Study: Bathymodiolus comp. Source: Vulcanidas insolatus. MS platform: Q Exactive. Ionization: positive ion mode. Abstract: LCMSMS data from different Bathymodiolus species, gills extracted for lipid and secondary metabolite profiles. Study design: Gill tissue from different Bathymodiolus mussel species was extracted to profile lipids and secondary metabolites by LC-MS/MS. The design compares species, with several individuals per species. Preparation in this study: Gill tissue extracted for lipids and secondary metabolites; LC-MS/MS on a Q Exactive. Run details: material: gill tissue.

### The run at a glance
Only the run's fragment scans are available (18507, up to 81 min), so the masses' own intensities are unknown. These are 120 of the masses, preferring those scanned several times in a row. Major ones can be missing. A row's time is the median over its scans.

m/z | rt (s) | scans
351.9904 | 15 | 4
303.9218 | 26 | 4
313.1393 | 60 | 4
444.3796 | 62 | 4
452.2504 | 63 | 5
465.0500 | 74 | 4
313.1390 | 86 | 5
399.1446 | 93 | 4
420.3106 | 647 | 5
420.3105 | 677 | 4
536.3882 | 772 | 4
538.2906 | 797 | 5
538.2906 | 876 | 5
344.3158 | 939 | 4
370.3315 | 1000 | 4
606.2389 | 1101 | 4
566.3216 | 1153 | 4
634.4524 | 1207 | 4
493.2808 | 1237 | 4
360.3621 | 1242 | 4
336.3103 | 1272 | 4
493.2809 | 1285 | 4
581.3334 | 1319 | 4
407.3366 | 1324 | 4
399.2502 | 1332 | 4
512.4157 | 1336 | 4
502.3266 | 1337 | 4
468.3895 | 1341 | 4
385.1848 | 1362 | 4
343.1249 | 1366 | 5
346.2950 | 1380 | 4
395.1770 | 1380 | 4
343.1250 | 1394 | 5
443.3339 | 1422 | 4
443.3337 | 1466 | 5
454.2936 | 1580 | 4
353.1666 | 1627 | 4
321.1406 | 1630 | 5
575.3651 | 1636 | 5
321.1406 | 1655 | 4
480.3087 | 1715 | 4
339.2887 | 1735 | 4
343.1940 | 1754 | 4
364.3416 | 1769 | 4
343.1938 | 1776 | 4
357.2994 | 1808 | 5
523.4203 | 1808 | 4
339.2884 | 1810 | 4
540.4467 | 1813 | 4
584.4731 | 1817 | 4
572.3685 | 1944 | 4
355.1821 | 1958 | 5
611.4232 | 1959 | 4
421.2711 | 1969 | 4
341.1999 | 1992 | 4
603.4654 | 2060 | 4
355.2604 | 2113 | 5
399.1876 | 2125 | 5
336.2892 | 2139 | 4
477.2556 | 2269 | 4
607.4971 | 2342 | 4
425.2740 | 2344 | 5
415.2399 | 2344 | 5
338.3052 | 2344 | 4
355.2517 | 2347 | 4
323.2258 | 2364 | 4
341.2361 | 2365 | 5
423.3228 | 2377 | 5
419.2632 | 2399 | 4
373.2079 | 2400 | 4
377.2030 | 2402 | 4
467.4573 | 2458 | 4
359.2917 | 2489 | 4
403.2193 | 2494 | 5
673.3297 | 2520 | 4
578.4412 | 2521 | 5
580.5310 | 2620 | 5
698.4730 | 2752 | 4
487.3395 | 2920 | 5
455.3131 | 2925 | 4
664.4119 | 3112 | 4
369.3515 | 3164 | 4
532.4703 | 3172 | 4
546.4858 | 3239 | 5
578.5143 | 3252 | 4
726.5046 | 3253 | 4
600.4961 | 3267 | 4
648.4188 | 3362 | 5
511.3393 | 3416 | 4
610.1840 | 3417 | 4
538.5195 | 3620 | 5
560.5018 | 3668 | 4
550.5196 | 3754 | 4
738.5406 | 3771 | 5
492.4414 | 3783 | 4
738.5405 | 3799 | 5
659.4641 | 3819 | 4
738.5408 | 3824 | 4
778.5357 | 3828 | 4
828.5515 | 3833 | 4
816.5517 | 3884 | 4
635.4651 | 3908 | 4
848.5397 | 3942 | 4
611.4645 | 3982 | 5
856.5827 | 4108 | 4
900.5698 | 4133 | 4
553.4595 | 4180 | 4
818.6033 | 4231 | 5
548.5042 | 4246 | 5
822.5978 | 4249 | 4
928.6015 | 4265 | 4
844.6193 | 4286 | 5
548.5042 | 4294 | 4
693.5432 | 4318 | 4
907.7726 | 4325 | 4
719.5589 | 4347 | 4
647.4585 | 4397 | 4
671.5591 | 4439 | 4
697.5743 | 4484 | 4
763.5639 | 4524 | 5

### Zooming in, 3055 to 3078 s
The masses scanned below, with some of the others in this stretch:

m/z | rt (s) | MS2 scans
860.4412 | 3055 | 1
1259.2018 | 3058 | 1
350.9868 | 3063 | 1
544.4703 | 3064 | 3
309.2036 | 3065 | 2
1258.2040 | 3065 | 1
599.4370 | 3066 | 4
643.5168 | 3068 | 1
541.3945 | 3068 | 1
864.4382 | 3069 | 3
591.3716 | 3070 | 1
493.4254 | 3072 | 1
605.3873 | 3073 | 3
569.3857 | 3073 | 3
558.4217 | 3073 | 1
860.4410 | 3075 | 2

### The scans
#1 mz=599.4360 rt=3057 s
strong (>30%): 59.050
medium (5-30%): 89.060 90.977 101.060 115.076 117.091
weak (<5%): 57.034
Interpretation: [M+H]+ of C30H62O11; a weak lead is CC(O)COC(C)COC(C)COC(C)COC(C)COCC(C)OCC(C)OCC(C)OCC(C)OCC(C)O or something close to it. Confidence 0.52.
Peak formulas, by exact mass:
  57.034 = C3H5O+
  59.050 = C3H7O+
  89.060 = C4H9O2+
  101.060 = C5H9O2+
  115.076 = C6H11O2+
  117.091 = C6H13O2+

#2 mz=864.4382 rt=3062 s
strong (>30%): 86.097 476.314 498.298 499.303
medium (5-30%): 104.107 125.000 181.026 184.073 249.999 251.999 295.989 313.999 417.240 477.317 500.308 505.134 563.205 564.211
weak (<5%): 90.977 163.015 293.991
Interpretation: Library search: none. Formula: undetermined. Small ions: 104.107 C5H14NO+, 86.097 C5H12N+.

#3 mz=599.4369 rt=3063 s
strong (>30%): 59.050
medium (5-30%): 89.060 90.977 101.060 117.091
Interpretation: [M+H]+ of C30H62O11; a weak lead is CC(O)COC(C)COC(C)COC(C)COC(C)COCC(C)OCC(C)OCC(C)OCC(C)OCC(C)O or something close to it. Confidence 0.52. Class: Organooxygen compounds.
Peak formulas, by exact mass:
  59.050 = C3H7O+
  89.060 = C4H9O2+
  101.060 = C5H9O2+
  117.091 = C6H13O2+

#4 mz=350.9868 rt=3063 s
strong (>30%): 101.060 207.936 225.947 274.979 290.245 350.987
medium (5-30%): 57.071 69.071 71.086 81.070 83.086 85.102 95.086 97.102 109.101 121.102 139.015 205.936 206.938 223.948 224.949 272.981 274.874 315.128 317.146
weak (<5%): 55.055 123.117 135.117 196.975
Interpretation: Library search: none. Formula: undetermined. Small ions: 121.102 C9H13+, 109.101 C8H13+, 101.060 C5H9O2+, 97.102 C7H13+, 95.086 C7H11+, 85.102 C6H13+, 83.086 C6H11+, 81.070 C6H9+, 71.086 C5H11+, 69.071 C5H9+.

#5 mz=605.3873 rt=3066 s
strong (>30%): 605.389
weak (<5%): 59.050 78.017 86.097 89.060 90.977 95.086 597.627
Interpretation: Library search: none. Formula: undetermined. Small ions: 95.086 C7H11+, 89.060 C4H9O2+, 86.097 C5H12N+, 59.050 C3H7O+. Often a marker: 89.060 (polyethylene glycol unit), 86.097 (leucine or isoleucine immonium); isomers are possible.

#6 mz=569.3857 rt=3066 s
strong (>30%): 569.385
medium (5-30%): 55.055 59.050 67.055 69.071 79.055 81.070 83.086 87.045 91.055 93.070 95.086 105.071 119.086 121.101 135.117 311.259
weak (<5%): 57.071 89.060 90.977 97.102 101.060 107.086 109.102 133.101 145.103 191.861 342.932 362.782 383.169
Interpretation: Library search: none. Formula: undetermined. Small ions: 135.117 C10H15+, 133.101 C10H13+, 121.101 C9H13+, 119.086 C9H11+, 109.102 C8H13+, 107.086 C8H11+, 105.071 C8H9+, 101.060 C5H9O2+, 97.102 C7H13+, 95.086 C7H11+, 93.070 C7H9+, 91.055 C7H7+, 89.060 C4H9O2+, 87.045 C4H7O2+, 83.086 C6H11+, 81.070 C6H9+, 79.055 C6H7+, 69.071 C5H9+, 57.071 C4H9+. Often a marker: 91.055 (benzyl or tropylium); isomers are possible.

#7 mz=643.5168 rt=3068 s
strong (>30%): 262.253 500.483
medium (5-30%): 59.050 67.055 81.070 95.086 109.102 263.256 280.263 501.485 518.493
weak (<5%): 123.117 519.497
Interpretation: [M+H]+ of C36H71N2O5P; a weak lead is CCCCCCCCCC=CCCC=CC(O)C(COP(=O)(O)CCN)NC(=O)CCCCCCCCCCCCCCC or something close to it. Confidence 0.52.
Candidates for C36H71N2O5P [M+H]+, with the chance of each:
  0.38 CCCCCCCCCC=CCCC=CC(O)C(COP(=O)(O)CCN)NC(=O)CCCCCCCCCCCCCCC
  0.62 none of these
Peak formulas, by exact mass:
  59.050 = C3H7O+
  67.055 = C5H7+
  81.070 = C6H9+
  95.086 = C7H11+
  109.102 = C8H13+
  123.117 = C9H15+
  262.253 = C18H32N+
  500.483 = C34H62NO+
  518.493 = C34H64NO2+

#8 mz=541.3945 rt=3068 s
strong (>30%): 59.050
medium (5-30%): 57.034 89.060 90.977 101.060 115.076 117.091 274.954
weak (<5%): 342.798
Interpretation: [M+H]+ of C27H56O10; best candidate, uncertain: PPG (9), CC(O)COC(C)COC(C)COC(C)COC(C)COC(C)COC(C)COC(C)COC(C)CO. Confidence 0.63. Class: Organooxygen compounds.
Candidates for C27H56O10 [M+H]+, with the chance of each:
  0.63 PPG (9), CC(O)COC(C)COC(C)COC(C)COC(C)COC(C)COC(C)COC(C)COC(C)CO
  0.37 none of these
Peak formulas, by exact mass:
  57.034 = C3H5O+
  59.050 = C3H7O+
  89.060 = C4H9O2+
  101.060 = C5H9O2+
  115.076 = C6H11O2+
  117.091 = C6H13O2+

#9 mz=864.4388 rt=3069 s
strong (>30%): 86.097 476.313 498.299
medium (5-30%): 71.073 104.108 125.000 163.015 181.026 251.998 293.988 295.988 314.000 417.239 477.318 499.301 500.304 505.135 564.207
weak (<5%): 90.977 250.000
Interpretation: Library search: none. Formula: undetermined. Small ions: 104.108 C5H14NO+, 86.097 C5H12N+.

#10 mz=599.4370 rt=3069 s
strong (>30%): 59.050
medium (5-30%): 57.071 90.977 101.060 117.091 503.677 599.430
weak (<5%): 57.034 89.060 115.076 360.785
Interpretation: [M+H]+ of C30H62O11; a weak lead is CC(O)COC(C)COC(C)COC(C)COC(C)COCC(C)OCC(C)OCC(C)OCC(C)OCC(C)O or something close to it. Confidence 0.52. Class: Organooxygen compounds.
Peak formulas, by exact mass:
  57.034 = C3H5O+
  57.071 = C4H9+
  59.050 = C3H7O+
  89.060 = C4H9O2+
  101.060 = C5H9O2+
  115.076 = C6H11O2+
  117.091 = C6H13O2+

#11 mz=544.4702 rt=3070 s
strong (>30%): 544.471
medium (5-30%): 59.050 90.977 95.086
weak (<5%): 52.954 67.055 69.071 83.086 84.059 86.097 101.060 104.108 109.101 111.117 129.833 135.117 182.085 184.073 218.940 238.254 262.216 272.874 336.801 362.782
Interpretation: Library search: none. Formula: undetermined. Small ions: 111.117 C8H15+, 109.101 C8H13+, 104.108 C5H14NO+, 101.060 C5H9O2+, 95.086 C7H11+, 86.097 C5H12N+, 83.086 C6H11+, 69.071 C5H9+, 67.055 C5H7+, 59.050 C3H7O+. Often a marker: 104.108 (choline); isomers are possible.

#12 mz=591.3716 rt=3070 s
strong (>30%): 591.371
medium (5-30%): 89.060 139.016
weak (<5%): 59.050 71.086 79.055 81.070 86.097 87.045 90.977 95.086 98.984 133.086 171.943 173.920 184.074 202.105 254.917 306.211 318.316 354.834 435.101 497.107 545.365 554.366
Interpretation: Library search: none. Formula: undetermined. Small ions: 133.086 C6H13O3+, 95.086 C7H11+, 89.060 C4H9O2+, 87.045 C4H7O2+, 86.097 C5H12N+, 81.070 C6H9+, 59.050 C3H7O+. Often a marker: 133.086 (polyethylene glycol unit), 89.060 (polyethylene glycol unit); isomers are possible.

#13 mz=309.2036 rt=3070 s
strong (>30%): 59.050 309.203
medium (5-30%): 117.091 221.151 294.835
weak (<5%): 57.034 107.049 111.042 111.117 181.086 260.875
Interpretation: [M+Na]+ of C16H30O4; a weak lead is 2,2,4-Trimethyl-1,3-pentadienol diisobutyrate, CC(C)C(=O)OCC(C)(C)C(OC(=O)C(C)C)C(C)C or something close to it. Confidence 0.61.
Candidates for C16H30O4 [M+Na]+, with the chance of each:
  0.30 2,2,4-Trimethyl-1,3-pentadienol diisobutyrate, CC(C)C(=O)OCC(C)(C)C(OC(=O)C(C)C)C(C)C
  0.70 none of these
Peak formulas, by exact mass:
  57.034 = C3H5O+
  59.050 = C3H7O+
  107.049 = C7H7O+
  111.042 = C4H8NaO2+
  111.117 = C8H15+
  117.091 = C6H13O2+
  309.203 = C16H30NaO4+ precursor

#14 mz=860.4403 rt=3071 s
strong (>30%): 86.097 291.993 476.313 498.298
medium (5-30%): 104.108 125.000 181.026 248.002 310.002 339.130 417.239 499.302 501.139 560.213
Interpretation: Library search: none. Formula: undetermined. Small ions: 104.108 C5H14NO+, 86.097 C5H12N+.

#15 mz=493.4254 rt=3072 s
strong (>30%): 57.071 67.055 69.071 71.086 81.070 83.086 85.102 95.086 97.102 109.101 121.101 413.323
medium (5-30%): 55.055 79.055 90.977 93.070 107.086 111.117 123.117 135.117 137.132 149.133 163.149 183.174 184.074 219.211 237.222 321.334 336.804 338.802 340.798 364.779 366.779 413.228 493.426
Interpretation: Ion formula probably C31H57O4+.
Peak formulas, by exact mass:
  55.055 = C4H7+
  57.071 = C4H9+
  67.055 = C5H7+
  69.071 = C5H9+
  71.086 = C5H11+
  79.055 = C6H7+
  81.070 = C6H9+
  83.086 = C6H11+
  85.102 = C6H13+
  93.070 = C7H9+
  95.086 = C7H11+
  97.102 = C7H13+
  107.086 = C8H11+
  109.101 = C8H13+
  111.117 = C8H15+
  121.101 = C9H13+
  123.117 = C9H15+
  135.117 = C10H15+
  137.132 = C10H17+
  149.133 = C11H17+
  163.149 = C12H19+
  183.174 = C12H23O+
  219.211 = C16H27+
  237.222 = C16H29O+
  493.426 = C31H57O4+ precursor

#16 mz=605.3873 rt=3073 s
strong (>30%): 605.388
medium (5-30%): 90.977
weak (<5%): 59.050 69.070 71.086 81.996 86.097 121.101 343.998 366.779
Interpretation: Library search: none. Formula: undetermined. Small ions: 121.101 C9H13+, 86.097 C5H12N+, 71.086 C5H11+, 69.070 C5H9+, 59.050 C3H7O+. Often a marker: 86.097 (leucine or isoleucine immonium); isomers are possible.

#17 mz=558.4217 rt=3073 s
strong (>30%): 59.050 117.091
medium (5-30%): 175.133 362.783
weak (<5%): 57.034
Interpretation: [M+NH4]+ of C27H56O10; best candidate, uncertain: PPG (9), CC(O)COC(C)COC(C)COC(C)COC(C)COC(C)COC(C)COC(C)COC(C)CO. Confidence 0.58.
Candidates for C27H56O10 [M+NH4]+, with the chance of each:
  0.58 PPG (9), CC(O)COC(C)COC(C)COC(C)COC(C)COC(C)COC(C)COC(C)COC(C)CO
  0.42 none of these
Peak formulas, by exact mass:
  57.034 = C3H5O+
  59.050 = C3H7O+
  117.091 = C6H13O2+
  175.133 = C9H19O3+

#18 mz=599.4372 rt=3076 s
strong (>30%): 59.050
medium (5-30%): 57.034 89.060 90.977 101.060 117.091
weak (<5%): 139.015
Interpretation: [M+H]+ of C30H62O11; a weak lead is CC(O)COC(C)COC(C)COC(C)COC(C)COCC(C)OCC(C)OCC(C)OCC(C)OCC(C)O or something close to it. Confidence 0.52.
Peak formulas, by exact mass:
  57.034 = C3H5O+
  59.050 = C3H7O+
  89.060 = C4H9O2+
  101.060 = C5H9O2+
  117.091 = C6H13O2+

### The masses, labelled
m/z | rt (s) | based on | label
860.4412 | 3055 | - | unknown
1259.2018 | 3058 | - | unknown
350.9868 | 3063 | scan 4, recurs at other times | unknown (perhaps background, or a peak's tail)
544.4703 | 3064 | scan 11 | unknown
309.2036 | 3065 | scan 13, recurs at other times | tentatively 2,2,4-Trimethyl-1,3-pentadienol diisobutyrate or an isomer, C16H30O4 [M+Na]+, usually a lab contaminant (perhaps background, or a peak's tail)
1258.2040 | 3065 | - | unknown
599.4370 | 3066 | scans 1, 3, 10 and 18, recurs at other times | tentatively CC(O)COC(C)COC(C)COC(C)COC(C)COCC(C)OCC(C)OCC(C)OCC(C)OCC(C)O or an isomer, C30H62O11 [M+H]+, usually a lab contaminant (perhaps background, or a peak's tail)
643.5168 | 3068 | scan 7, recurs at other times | tentatively CCCCCCCCCC=CCCC=CC(O)C(COP(=O)(O)CCN)NC(=O)CCCCCCCCCCCCCCC or an isomer, C36H71N2O5P [M+H]+ (perhaps background, or a peak's tail)
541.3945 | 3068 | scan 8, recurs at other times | tentatively PPG (9), C27H56O10 [M+H]+, usually a lab contaminant (perhaps background, or a peak's tail)
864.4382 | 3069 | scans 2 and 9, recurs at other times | unknown (perhaps background, or a peak's tail)
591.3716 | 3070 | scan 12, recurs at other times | unknown (perhaps background, or a peak's tail)
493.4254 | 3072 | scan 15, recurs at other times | tentatively C31H57O4+ (perhaps background, or a peak's tail)
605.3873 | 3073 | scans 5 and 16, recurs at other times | unknown (perhaps background, or a peak's tail)
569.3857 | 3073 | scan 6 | unknown
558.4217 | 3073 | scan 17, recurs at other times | tentatively PPG (9), C27H56O10 [M+NH4]+, usually a lab contaminant (perhaps background, or a peak's tail)
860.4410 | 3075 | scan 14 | unknown